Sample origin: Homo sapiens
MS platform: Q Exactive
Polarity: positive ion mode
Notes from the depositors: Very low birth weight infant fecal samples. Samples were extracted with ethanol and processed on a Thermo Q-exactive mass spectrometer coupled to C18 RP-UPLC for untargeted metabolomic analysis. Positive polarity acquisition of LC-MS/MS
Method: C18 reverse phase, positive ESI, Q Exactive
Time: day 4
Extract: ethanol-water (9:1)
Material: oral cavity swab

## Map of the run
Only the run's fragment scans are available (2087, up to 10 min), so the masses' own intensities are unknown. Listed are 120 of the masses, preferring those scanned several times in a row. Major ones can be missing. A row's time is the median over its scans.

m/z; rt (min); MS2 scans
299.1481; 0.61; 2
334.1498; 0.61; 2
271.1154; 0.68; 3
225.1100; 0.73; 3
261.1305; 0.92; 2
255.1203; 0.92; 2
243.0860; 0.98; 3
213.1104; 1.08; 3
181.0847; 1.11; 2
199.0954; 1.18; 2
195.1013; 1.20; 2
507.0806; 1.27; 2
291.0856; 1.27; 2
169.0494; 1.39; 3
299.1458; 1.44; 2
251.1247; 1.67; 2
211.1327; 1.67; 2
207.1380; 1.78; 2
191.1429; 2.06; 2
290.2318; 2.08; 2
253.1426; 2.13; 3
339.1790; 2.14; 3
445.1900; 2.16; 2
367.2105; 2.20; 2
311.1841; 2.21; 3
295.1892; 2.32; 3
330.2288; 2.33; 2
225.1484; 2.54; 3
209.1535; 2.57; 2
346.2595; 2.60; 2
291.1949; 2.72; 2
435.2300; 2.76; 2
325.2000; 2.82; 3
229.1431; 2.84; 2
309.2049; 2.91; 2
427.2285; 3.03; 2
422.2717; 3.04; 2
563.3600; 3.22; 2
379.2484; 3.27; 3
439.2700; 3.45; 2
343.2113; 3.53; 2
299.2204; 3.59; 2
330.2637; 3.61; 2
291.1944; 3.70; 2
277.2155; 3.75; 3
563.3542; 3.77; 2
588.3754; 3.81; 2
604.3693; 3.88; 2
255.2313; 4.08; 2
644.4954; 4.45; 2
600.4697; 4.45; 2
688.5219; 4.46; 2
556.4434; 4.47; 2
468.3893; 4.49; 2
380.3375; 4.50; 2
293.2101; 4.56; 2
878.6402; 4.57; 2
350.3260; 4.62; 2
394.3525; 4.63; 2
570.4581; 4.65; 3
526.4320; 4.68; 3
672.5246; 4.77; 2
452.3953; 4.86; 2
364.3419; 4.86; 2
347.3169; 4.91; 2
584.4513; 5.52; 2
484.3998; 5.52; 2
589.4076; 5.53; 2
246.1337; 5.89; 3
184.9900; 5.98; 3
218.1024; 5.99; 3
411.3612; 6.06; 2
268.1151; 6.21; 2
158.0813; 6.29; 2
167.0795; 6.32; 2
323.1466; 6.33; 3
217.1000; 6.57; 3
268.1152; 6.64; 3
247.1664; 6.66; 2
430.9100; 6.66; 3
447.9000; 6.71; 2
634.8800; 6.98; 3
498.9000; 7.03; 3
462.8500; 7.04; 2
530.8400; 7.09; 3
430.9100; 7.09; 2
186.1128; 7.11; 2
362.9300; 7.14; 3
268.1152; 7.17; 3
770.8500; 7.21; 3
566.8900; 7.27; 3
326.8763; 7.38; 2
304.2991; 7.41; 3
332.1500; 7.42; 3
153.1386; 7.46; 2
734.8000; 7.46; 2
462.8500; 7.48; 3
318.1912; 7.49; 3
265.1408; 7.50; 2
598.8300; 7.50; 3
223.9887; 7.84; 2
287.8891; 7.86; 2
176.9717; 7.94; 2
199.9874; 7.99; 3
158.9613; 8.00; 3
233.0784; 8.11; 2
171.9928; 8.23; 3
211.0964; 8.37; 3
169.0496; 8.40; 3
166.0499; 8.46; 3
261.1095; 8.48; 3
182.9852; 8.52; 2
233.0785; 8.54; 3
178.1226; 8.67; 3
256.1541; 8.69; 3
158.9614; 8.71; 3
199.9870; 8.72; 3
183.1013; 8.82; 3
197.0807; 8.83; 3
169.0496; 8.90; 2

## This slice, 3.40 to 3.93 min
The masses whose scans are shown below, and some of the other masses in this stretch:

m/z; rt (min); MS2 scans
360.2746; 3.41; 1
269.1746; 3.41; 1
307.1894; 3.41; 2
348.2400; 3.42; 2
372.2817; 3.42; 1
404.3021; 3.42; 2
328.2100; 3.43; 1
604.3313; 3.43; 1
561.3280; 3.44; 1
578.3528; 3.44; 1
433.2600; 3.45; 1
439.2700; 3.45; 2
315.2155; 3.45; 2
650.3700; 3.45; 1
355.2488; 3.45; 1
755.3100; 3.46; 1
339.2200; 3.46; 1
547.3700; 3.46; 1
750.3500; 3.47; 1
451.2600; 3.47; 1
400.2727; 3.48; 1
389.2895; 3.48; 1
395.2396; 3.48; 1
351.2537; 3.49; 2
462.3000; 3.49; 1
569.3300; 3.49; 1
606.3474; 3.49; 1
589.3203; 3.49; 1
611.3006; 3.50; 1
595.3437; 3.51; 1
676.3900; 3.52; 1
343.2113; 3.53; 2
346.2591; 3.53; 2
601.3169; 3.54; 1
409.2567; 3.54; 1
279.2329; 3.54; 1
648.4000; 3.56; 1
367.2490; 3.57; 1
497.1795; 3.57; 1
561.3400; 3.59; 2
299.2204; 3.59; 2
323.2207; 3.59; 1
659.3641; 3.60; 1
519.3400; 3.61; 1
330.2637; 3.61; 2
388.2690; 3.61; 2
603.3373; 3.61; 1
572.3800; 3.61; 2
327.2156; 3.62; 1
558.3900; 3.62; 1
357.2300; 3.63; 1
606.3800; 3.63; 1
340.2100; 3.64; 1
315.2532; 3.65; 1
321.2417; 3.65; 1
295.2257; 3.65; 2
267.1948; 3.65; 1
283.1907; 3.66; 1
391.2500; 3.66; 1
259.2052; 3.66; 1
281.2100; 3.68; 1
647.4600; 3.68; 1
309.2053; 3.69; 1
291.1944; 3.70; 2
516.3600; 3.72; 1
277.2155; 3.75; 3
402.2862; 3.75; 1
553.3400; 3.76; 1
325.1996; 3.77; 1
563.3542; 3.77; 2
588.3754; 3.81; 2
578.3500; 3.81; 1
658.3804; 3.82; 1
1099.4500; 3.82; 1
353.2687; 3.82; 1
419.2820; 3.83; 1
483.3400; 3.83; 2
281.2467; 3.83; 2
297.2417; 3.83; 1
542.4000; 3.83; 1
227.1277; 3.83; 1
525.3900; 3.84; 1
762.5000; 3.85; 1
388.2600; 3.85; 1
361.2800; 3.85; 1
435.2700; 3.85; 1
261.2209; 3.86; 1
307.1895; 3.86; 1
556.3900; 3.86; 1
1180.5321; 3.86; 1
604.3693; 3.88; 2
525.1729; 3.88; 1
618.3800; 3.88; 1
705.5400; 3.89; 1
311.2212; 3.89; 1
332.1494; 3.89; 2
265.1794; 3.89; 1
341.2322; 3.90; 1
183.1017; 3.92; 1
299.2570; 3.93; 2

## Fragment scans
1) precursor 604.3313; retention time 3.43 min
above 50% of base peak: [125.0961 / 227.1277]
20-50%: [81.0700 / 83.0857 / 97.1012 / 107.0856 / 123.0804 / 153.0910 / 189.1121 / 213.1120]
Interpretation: Ion C29H50NO12+, likely [M+NH4]+ of C29H46O12; structure open. A better scan would help confirm this. Estimated probability 0.84.
Annotated peaks:
227.1277 C12H19O4+
213.1120 C11H17O4+
189.1121 C9H17O4+
153.0910 C9H13O2+
107.0856 C8H11+
97.1012 C7H13+
83.0857 C6H11+
81.0700 C6H9+

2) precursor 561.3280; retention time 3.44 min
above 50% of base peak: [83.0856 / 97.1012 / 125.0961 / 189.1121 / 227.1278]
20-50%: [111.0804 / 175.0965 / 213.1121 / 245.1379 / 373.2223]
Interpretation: Tentative composition C28H49O11+.
Annotated peaks:
373.2223 C19H33O7+
245.1379 C12H21O5+
227.1278 C12H19O4+
213.1121 C11H17O4+
189.1121 C9H17O4+
175.0965 C8H15O4+
111.0804 C7H11O+
97.1012 C7H13+
83.0856 C6H11+

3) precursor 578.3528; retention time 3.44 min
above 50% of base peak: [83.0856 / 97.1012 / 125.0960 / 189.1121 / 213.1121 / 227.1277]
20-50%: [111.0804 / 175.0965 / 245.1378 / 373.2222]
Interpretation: Tentative composition C28H52NO11+.
Annotated peaks:
373.2222 C19H33O7+
245.1378 C12H21O5+
227.1277 C12H19O4+
213.1121 C11H17O4+
189.1121 C9H17O4+
175.0965 C8H15O4+
111.0804 C7H11O+
97.1012 C7H13+
83.0856 C6H11+

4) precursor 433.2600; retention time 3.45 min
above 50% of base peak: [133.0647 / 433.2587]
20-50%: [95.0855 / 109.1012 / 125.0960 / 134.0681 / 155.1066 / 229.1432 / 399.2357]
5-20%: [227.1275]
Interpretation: Low-mass fragments fit 109.1012 C8H13+, 95.0855 C7H11+. Formula: undetermined. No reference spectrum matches.

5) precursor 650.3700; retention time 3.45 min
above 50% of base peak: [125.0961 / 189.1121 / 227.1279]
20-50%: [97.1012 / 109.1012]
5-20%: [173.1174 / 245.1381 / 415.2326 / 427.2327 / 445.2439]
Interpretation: Tentative composition C31H56NO13+.
Annotated peaks:
445.2439 C22H37O9+
427.2327 C22H35O8+
415.2326 C21H35O8+
245.1381 C12H21O5+
227.1279 C12H19O4+
189.1121 C9H17O4+
173.1174 C9H17O3+
109.1012 C8H13+
97.1012 C7H13+

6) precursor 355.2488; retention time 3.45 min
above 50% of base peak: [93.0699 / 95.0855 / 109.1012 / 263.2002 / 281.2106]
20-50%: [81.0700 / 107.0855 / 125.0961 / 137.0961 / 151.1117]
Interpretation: Tentative composition C20H35O5+. Estimated probability 0.79.
Annotated peaks:
281.2106 C17H29O3+
263.2002 C17H27O2+
151.1117 C10H15O+
137.0961 C9H13O+
109.1012 C8H13+
107.0855 C8H11+
95.0855 C7H11+
93.0699 C7H9+
81.0700 C6H9+

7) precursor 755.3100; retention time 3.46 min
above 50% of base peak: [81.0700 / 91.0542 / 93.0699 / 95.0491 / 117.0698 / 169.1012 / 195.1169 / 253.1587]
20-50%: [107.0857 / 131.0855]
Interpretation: Tentative composition C34H52NaO17+. This ion alone may not settle the call. Estimated probability 0.73.
Annotated peaks:
253.1587 C18H21O+
195.1169 C15H15+
169.1012 C13H13+
131.0855 C10H11+
117.0698 C9H9+
107.0857 C8H11+
95.0491 C6H7O+
93.0699 C7H9+
91.0542 C7H7+
81.0700 C6H9+

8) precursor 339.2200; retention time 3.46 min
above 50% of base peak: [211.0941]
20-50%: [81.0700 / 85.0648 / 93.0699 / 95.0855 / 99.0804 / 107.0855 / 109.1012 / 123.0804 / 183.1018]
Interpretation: Low-mass fragments fit 109.1012 C8H13+, 107.0855 C8H11+, 95.0855 C7H11+, 93.0699 C7H9+, 81.0700 C6H9+. Formula: undetermined. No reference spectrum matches.

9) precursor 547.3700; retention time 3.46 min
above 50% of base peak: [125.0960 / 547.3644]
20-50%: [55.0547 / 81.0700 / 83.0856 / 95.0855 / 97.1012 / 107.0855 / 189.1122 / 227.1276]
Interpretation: Low-mass fragments fit 107.0855 C8H11+, 97.1012 C7H13+, 95.0855 C7H11+, 83.0856 C6H11+, 81.0700 C6H9+, 55.0547 C4H7+. Formula: undetermined. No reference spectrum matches.

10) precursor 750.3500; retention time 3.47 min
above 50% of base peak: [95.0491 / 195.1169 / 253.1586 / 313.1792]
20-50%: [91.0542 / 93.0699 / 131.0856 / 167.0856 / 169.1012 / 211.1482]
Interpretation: Ion C34H56NO17+, likely [M+NH4]+ of C34H52O17; structure open. Estimated probability 0.74.
Annotated peaks:
313.1792 C20H25O3+
253.1586 C18H21O+
211.1482 C16H19+
195.1169 C15H15+
169.1012 C13H13+
167.0856 C13H11+
131.0856 C10H11+
95.0491 C6H7O+
93.0699 C7H9+
91.0542 C7H7+

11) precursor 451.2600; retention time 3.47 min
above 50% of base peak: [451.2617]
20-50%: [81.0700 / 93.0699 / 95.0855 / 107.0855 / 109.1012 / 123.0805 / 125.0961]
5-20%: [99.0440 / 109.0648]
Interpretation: Tentative composition C27H40KO3+. This ion alone may not settle the call. Estimated probability 0.67.
Annotated peaks:
451.2617 C27H40KO3+ precursor
109.1012 C8H13+
109.0648 C7H9O+
107.0855 C8H11+
99.0440 C5H7O2+
95.0855 C7H11+
93.0699 C7H9+
81.0700 C6H9+

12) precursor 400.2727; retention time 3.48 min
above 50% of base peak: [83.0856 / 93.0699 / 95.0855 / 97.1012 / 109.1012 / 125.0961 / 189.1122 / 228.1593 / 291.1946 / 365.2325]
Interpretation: Low-mass fragments fit 109.1012 C8H13+, 97.1012 C7H13+, 95.0855 C7H11+, 93.0699 C7H9+, 83.0856 C6H11+. Formula: undetermined. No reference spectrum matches.

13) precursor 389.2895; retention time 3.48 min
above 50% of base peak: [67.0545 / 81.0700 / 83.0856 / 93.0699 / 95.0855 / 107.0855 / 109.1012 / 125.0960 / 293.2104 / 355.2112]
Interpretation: Composition C21H41O6+; not identified further. Estimated probability 0.93.
Annotated peaks:
293.2104 C18H29O3+
109.1012 C8H13+
107.0855 C8H11+
95.0855 C7H11+
93.0699 C7H9+
83.0856 C6H11+
81.0700 C6H9+
67.0545 C5H7+

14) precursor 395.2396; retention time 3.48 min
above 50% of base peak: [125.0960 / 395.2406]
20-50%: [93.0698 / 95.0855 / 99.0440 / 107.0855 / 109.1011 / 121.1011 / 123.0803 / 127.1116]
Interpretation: Tentative composition C22H35O6+. Estimated probability 0.67.
Annotated peaks:
395.2406 C22H35O6+ precursor
127.1116 C8H15O+
109.1011 C8H13+
107.0855 C8H11+
99.0440 C5H7O2+
95.0855 C7H11+
93.0698 C7H9+
Candidates for C22H34O6 [M+H]+, with the chance of each:
CC1(C)OC2(CCC(C)(C3CCC(C4(C)CCC(=O)O4)O3)O2)C2(C)CCC1O2 (0.23)
something else (0.77)

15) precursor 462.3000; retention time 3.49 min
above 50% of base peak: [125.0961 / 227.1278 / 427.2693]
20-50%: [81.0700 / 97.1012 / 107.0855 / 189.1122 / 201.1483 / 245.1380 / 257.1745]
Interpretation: Low-mass fragments fit 107.0855 C8H11+, 97.1012 C7H13+, 81.0700 C6H9+. Formula: undetermined. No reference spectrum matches.

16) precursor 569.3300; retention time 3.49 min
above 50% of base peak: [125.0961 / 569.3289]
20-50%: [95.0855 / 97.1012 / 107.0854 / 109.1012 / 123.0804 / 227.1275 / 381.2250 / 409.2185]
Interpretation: Ion C28H50NaO10+, likely [M+Na]+ of C28H50O10; structure open. This ion alone may not settle the call. Estimated probability 0.82.
Annotated peaks:
569.3289 C28H50NaO10+ precursor
409.2185 C20H34NaO7+
227.1275 C12H19O4+
109.1012 C8H13+
107.0854 C8H11+
97.1012 C7H13+
95.0855 C7H11+

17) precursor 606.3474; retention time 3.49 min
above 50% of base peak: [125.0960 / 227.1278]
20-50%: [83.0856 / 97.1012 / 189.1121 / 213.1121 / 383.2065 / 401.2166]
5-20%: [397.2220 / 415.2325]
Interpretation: Tentative composition C29H52NO12+.
Annotated peaks:
415.2325 C21H35O8+
401.2166 C20H33O8+
397.2220 C21H33O7+
383.2065 C20H31O7+
227.1278 C12H19O4+
213.1121 C11H17O4+
189.1121 C9H17O4+
97.1012 C7H13+
83.0856 C6H11+

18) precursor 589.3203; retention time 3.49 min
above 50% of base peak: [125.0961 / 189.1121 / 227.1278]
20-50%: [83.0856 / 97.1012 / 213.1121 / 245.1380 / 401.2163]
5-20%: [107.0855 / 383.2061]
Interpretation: Tentative composition C29H49O12+.
Annotated peaks:
401.2163 C20H33O8+
383.2061 C20H31O7+
245.1380 C12H21O5+
227.1278 C12H19O4+
213.1121 C11H17O4+
189.1121 C9H17O4+
107.0855 C8H11+
97.1012 C7H13+
83.0856 C6H11+

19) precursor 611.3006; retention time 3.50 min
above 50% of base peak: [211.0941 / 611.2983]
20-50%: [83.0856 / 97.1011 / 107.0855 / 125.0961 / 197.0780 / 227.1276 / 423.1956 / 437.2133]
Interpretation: Low-mass fragments fit 107.0855 C8H11+, 97.1011 C7H13+, 83.0856 C6H11+. Formula: undetermined. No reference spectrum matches.

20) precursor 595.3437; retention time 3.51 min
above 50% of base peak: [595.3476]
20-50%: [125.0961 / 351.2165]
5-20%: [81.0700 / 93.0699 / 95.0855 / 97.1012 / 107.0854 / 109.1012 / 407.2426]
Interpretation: Tentative composition C32H51O10+. A better scan would help confirm this. Estimated probability 0.64.
Annotated peaks:
595.3476 C32H51O10+ precursor
407.2426 C23H35O6+
351.2165 C20H31O5+
109.1012 C8H13+
107.0854 C8H11+
97.1012 C7H13+
95.0855 C7H11+
93.0699 C7H9+
81.0700 C6H9+

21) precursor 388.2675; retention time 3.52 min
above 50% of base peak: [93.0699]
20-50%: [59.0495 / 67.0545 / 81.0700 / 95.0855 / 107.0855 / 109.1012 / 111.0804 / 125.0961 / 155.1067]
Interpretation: Ion C20H38NO6+, likely [M+NH4]+ of C20H34O6; structure open. Estimated probability 0.82.
Annotated peaks:
155.1067 C9H15O2+
111.0804 C7H11O+
109.1012 C8H13+
107.0855 C8H11+
95.0855 C7H11+
93.0699 C7H9+
81.0700 C6H9+
67.0545 C5H7+
59.0495 C3H7O+

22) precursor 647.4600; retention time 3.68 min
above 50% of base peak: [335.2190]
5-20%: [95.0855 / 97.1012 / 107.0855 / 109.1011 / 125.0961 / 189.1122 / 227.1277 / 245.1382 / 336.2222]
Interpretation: Low-mass fragments fit 109.1011 C8H13+, 107.0855 C8H11+, 97.1012 C7H13+, 95.0855 C7H11+. Candidate ion formulas, none certain: C37H63N2O7+, score 0.10. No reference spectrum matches.

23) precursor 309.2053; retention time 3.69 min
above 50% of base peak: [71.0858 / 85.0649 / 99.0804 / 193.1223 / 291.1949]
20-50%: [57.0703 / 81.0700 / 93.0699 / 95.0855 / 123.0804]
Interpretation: Tentatively the lipid FA 18:4;O2 (C18H28O4, [M+H]+). Estimated probability 0.67.
Annotated peaks:
291.1949 C18H27O3+
193.1223 C12H17O2+
99.0804 C6H11O+
95.0855 C7H11+
93.0699 C7H9+
85.0649 C5H9O+
81.0700 C6H9+
71.0858 C5H11+
57.0703 C4H9+

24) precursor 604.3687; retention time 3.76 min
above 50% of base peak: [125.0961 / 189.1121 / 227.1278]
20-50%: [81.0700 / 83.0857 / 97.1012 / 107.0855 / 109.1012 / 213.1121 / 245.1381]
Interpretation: Ion C30H54NO11+, likely [M+NH4]+ of C30H50O11; structure open. Estimated probability 0.98. Likely class: Glycerolipids.
Annotated peaks:
245.1381 C12H21O5+
227.1278 C12H19O4+
213.1121 C11H17O4+
189.1121 C9H17O4+
109.1012 C8H13+
107.0855 C8H11+
97.1012 C7H13+
83.0857 C6H11+
81.0700 C6H9+

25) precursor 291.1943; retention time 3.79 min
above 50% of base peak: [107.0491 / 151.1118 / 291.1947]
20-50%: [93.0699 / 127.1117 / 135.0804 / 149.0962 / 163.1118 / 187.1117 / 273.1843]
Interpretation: Comes out with scan 23, and together they fit one molecule, C18H28O4, as [M+H]+ there and [M+H-H2O]+ here. So this ion is probably C18H27O3+.
Annotated peaks:
291.1947 C18H27O3+ precursor
273.1843 C18H25O2+
187.1117 C13H15O+
163.1118 C11H15O+
151.1118 C10H15O+
149.0962 C10H13O+
127.1117 C8H15O+
107.0491 C7H7O+
93.0699 C7H9+

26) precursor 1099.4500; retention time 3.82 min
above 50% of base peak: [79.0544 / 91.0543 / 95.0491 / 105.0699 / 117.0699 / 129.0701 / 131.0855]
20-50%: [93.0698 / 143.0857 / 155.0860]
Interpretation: Low-mass fragments fit 155.0860 C12H11+, 143.0857 C11H11+, 131.0855 C10H11+, 129.0701 C10H9+, 117.0699 C9H9+, 105.0699 C8H9+, 93.0698 C7H9+, 91.0543 C7H7+, 79.0544 C6H7+. Formula: undetermined. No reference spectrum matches.

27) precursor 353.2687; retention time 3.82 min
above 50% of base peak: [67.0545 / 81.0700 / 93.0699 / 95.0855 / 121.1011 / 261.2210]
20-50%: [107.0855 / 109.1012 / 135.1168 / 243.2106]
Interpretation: Tentatively the lipid MG 18:3 (C21H36O4, [M+H]+). Estimated probability 0.57.
Annotated peaks:
261.2210 C18H29O+
243.2106 C18H27+
135.1168 C10H15+
109.1012 C8H13+
107.0855 C8H11+
95.0855 C7H11+
93.0699 C7H9+
81.0700 C6H9+
67.0545 C5H7+

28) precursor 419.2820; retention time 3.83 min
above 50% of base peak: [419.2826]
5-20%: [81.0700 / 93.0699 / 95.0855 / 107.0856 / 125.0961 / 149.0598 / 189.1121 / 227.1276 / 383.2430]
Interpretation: Candidate ion formulas, none certain: C22H43O5S+, score 0.69. If right, neutral C22H42O5S, [M+H]+. If C22H43O5S+: assigned ions: 227.1276 C12H19O4+, 189.1121 C9H17O4+, 149.0598 C9H9O2+, 107.0856 C8H11+, 95.0855 C7H11+, 93.0699 C7H9+, 81.0700 C6H9+. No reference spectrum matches.

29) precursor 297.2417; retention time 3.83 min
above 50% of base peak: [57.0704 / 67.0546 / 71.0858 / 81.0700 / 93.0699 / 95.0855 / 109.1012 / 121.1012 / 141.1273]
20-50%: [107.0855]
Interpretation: Composition C18H33O3+; not identified further. Estimated probability 1.00.
Annotated peaks:
141.1273 C9H17O+
109.1012 C8H13+
107.0855 C8H11+
95.0855 C7H11+
93.0699 C7H9+
81.0700 C6H9+
71.0858 C5H11+
67.0546 C5H7+
57.0704 C4H9+

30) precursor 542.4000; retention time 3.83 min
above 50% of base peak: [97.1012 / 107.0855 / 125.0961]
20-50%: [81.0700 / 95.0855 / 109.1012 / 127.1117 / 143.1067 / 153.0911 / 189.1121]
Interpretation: Ion C30H56NO7+, likely [M+NH4]+ of C30H52O7; structure open. A better scan would help confirm this. Estimated probability 0.72.
Annotated peaks:
189.1121 C9H17O4+
153.0911 C9H13O2+
143.1067 C8H15O2+
127.1117 C8H15O+
109.1012 C8H13+
107.0855 C8H11+
97.1012 C7H13+
95.0855 C7H11+
81.0700 C6H9+
Candidates for C30H52O7 [M+NH4]+, with the chance of each:
Pseudodehydrothyrsiferol, C=C(CCC(O)C1(C)CCC(C(C)(C)O)O1)C1CCC2OC(C3(C)CCC(C(C)(C)O)O3)CCC2(C)O1 (0.21)
CC(CO)C1CCC(C)(C2CCC(C)(C3CCC(C4(C)CCC(C5(C)CCC(C(C)(C)O)O5)O4)O3)O2)O1 (0.04)
something else (0.75)

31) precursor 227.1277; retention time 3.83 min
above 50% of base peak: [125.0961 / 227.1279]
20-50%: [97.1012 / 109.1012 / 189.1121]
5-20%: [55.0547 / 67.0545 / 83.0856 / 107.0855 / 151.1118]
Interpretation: Composition C12H19O4+; not identified further. Estimated probability 1.00.
Annotated peaks:
227.1279 C12H19O4+ precursor
189.1121 C9H17O4+
151.1118 C10H15O+
109.1012 C8H13+
107.0855 C8H11+
97.1012 C7H13+
83.0856 C6H11+
67.0545 C5H7+
55.0547 C4H7+

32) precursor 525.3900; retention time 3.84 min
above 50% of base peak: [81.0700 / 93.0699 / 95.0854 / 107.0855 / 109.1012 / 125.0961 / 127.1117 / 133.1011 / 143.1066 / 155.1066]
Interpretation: Low-mass fragments fit 109.1012 C8H13+, 107.0855 C8H11+, 95.0854 C7H11+, 93.0699 C7H9+, 81.0700 C6H9+. Candidate ion formulas, none certain: C29H53N2O6+, score 0.20; C34H53O4+, score 0.14; C27H58O7P+, score 0.14. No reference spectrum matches.

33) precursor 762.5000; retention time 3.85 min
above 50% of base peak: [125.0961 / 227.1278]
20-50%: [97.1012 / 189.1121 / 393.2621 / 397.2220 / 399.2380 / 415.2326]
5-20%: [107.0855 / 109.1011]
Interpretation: Ion C39H72NO13+, likely [M+NH4]+ of C39H68O13; structure open. Estimated probability 0.73.
Annotated peaks:
415.2326 C21H35O8+
399.2380 C21H35O7+
397.2220 C21H33O7+
393.2621 C23H37O5+
227.1278 C12H19O4+
189.1121 C9H17O4+
109.1011 C8H13+
107.0855 C8H11+
97.1012 C7H13+

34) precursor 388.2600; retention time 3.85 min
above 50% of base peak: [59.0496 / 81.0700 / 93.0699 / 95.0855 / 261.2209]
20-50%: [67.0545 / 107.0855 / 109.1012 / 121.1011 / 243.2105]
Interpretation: Low-mass fragments fit 109.1012 C8H13+, 107.0855 C8H11+, 95.0855 C7H11+, 93.0699 C7H9+, 81.0700 C6H9+, 67.0545 C5H7+, 59.0496 C3H7O+. Candidate ion formulas, none certain: C20H39NO4P+, score 0.19; C22H34N3O3+, score 0.10. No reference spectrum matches.

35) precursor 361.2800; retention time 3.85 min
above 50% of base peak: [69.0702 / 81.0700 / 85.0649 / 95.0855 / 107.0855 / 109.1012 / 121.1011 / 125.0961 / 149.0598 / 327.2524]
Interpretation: Low-mass fragments fit 109.1012 C8H13+, 107.0855 C8H11+, 95.0855 C7H11+, 81.0700 C6H9+, 69.0702 C5H9+. Candidate ion formulas, none certain: C17H37N4O4+, score 0.16. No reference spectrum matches.

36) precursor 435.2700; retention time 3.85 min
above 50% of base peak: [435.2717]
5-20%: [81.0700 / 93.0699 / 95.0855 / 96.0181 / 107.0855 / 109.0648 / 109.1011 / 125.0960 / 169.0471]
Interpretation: Ion C23H40NaO6+, likely [M+Na]+ of C23H40O6; structure open. This ion alone may not settle the call. Estimated probability 0.73.
Annotated peaks:
435.2717 C23H40NaO6+ precursor
169.0471 C6H10NaO4+
109.1011 C8H13+
109.0648 C7H9O+
107.0855 C8H11+
95.0855 C7H11+
93.0699 C7H9+
81.0700 C6H9+

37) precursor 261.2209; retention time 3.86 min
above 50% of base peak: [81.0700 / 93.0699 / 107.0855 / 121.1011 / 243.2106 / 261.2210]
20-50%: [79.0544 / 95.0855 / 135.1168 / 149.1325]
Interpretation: Composition C18H29O+; not identified further. Estimated probability 1.00.
Annotated peaks:
261.2210 C18H29O+ precursor
243.2106 C18H27+
149.1325 C11H17+
135.1168 C10H15+
107.0855 C8H11+
95.0855 C7H11+
93.0699 C7H9+
81.0700 C6H9+
79.0544 C6H7+

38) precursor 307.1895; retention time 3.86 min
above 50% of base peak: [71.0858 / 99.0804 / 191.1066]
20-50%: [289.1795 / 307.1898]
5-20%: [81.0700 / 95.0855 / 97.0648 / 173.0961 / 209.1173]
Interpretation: Composition C18H27O4+; not identified further. Estimated probability 1.00.
Annotated peaks:
307.1898 C18H27O4+ precursor
289.1795 C18H25O3+
209.1173 C12H17O3+
191.1066 C12H15O2+
173.0961 C12H13O+
99.0804 C6H11O+
97.0648 C6H9O+
95.0855 C7H11+
81.0700 C6H9+
71.0858 C5H11+

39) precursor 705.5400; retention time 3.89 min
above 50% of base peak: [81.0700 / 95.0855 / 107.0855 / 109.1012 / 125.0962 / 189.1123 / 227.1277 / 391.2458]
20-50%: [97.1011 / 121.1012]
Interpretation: Low-mass fragments fit 109.1012 C8H13+, 107.0855 C8H11+, 97.1011 C7H13+, 95.0855 C7H11+, 81.0700 C6H9+. Candidate ion formulas, none certain: C41H73N2O7+, score 0.15. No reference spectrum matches.

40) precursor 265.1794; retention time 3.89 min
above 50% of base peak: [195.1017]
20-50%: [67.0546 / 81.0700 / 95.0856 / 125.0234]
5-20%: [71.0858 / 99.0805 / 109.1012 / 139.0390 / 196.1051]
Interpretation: Composition C16H25O3+; not identified further. Estimated probability 0.98.
Annotated peaks:
195.1017 C11H15O3+
139.0390 C7H7O3+
125.0234 C6H5O3+
109.1012 C8H13+
99.0805 C6H11O+
95.0856 C7H11+
81.0700 C6H9+
71.0858 C5H11+
67.0546 C5H7+

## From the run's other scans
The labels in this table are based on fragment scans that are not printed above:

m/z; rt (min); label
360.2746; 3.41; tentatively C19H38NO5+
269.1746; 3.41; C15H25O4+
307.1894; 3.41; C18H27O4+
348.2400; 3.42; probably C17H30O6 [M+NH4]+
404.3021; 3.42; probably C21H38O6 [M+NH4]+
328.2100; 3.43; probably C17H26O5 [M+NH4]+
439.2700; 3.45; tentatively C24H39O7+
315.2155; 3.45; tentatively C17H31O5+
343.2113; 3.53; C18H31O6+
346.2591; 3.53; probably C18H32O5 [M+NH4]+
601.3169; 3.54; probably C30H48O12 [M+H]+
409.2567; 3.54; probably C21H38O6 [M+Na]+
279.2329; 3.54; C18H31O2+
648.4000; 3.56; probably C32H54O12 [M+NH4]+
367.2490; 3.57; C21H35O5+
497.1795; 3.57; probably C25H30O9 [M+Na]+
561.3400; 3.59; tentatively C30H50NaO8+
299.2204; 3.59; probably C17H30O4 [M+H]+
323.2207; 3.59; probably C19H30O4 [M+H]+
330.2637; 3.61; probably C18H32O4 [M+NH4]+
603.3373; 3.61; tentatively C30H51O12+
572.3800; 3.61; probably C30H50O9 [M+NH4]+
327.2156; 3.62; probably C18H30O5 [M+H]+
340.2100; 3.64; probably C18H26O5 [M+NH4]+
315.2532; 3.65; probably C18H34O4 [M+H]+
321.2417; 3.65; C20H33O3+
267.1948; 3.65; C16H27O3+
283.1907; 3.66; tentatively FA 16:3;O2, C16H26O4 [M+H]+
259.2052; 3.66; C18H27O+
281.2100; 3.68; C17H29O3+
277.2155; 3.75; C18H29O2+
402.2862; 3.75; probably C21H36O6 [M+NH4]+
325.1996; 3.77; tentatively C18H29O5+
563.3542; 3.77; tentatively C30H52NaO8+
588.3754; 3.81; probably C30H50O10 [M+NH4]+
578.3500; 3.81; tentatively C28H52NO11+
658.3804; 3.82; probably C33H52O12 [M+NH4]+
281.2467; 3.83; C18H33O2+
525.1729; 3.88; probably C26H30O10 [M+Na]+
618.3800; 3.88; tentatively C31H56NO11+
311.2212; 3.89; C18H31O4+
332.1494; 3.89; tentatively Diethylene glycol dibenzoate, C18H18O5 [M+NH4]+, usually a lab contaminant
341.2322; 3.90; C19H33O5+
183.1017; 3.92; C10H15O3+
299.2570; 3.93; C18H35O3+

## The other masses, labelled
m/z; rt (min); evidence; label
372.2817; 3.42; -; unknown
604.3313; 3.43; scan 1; probably C29H46O12 [M+NH4]+
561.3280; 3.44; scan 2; tentatively C28H49O11+
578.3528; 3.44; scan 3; tentatively C28H52NO11+
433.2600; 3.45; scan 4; unknown
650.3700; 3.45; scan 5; tentatively C31H56NO13+
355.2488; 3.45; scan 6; tentatively C20H35O5+
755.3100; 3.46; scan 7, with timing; probably [M+Na]+ of the molecule that gives 750.3500 (C34H52O17)
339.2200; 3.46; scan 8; unknown
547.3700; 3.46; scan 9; unknown
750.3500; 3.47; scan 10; probably C34H52O17 [M+NH4]+
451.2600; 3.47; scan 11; tentatively C27H40KO3+
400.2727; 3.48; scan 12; unknown
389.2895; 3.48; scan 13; C21H41O6+
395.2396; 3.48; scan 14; tentatively C22H35O6+
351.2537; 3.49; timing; probably [M+H-2H2O]+ of the molecule that gives 404.3021 (C21H38O6)
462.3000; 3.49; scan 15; unknown
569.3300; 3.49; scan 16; probably C28H50O10 [M+Na]+
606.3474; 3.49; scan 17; tentatively C29H52NO12+
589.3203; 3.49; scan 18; tentatively C29H49O12+
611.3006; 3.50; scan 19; unknown
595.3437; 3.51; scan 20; tentatively C32H51O10+
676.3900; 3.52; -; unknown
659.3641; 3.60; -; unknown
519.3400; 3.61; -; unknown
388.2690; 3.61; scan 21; probably C20H34O6 [M+NH4]+
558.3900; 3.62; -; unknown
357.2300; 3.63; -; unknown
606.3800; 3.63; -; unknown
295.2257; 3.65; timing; probably [M+H-H2O]+ of the molecule that gives 330.2637 (C18H32O4)
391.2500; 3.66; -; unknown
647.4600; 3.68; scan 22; unknown
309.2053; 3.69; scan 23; tentatively FA 18:4;O2, C18H28O4 [M+H]+
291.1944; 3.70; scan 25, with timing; probably [M+H-H2O]+ of the molecule that gives 309.2053 (tentatively FA 18:4;O2)
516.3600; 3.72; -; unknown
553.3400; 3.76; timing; probably [M+H-H2O]+ of the molecule that gives 588.3754 (C30H50O10)
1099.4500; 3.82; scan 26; unknown
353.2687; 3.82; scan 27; tentatively MG 18:3, C21H36O4 [M+H]+
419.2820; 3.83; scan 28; unknown
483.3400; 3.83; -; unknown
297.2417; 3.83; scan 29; C18H33O3+
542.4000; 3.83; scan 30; probably C30H52O7 [M+NH4]+
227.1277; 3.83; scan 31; C12H19O4+
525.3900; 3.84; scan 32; unknown
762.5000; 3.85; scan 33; probably C39H68O13 [M+NH4]+
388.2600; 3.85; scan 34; unknown
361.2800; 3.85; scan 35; unknown
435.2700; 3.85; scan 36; probably C23H40O6 [M+Na]+
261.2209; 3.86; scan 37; C18H29O+
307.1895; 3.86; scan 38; C18H27O4+
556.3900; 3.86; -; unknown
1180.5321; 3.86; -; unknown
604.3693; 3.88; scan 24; probably C30H50O11 [M+NH4]+
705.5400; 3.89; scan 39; unknown
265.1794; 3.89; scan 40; C16H25O3+

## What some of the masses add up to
- At 3.42 min, 2 masses probably come from one molecule, C21H38O6: 404.3021 [M+NH4]+ and 351.2537 [M+H-2H2O]+.
- At 3.47 min, 2 masses probably come from one molecule, C34H52O17: 750.3500 [M+NH4]+ and 755.3100 [M+Na]+.
- At 3.61 min, 2 masses probably come from one molecule, C18H32O4: 330.2637 [M+NH4]+ and 295.2257 [M+H-H2O]+.
- At 3.69 min, 2 masses probably come from one molecule, tentatively FA 18:4;O2 (C18H28O4): 309.2053 [M+H]+ and 291.1944 [M+H-H2O]+.
- At 3.81 min, 2 masses probably come from one molecule, C30H50O10: 588.3754 [M+NH4]+ and 553.3400 [M+H-H2O]+.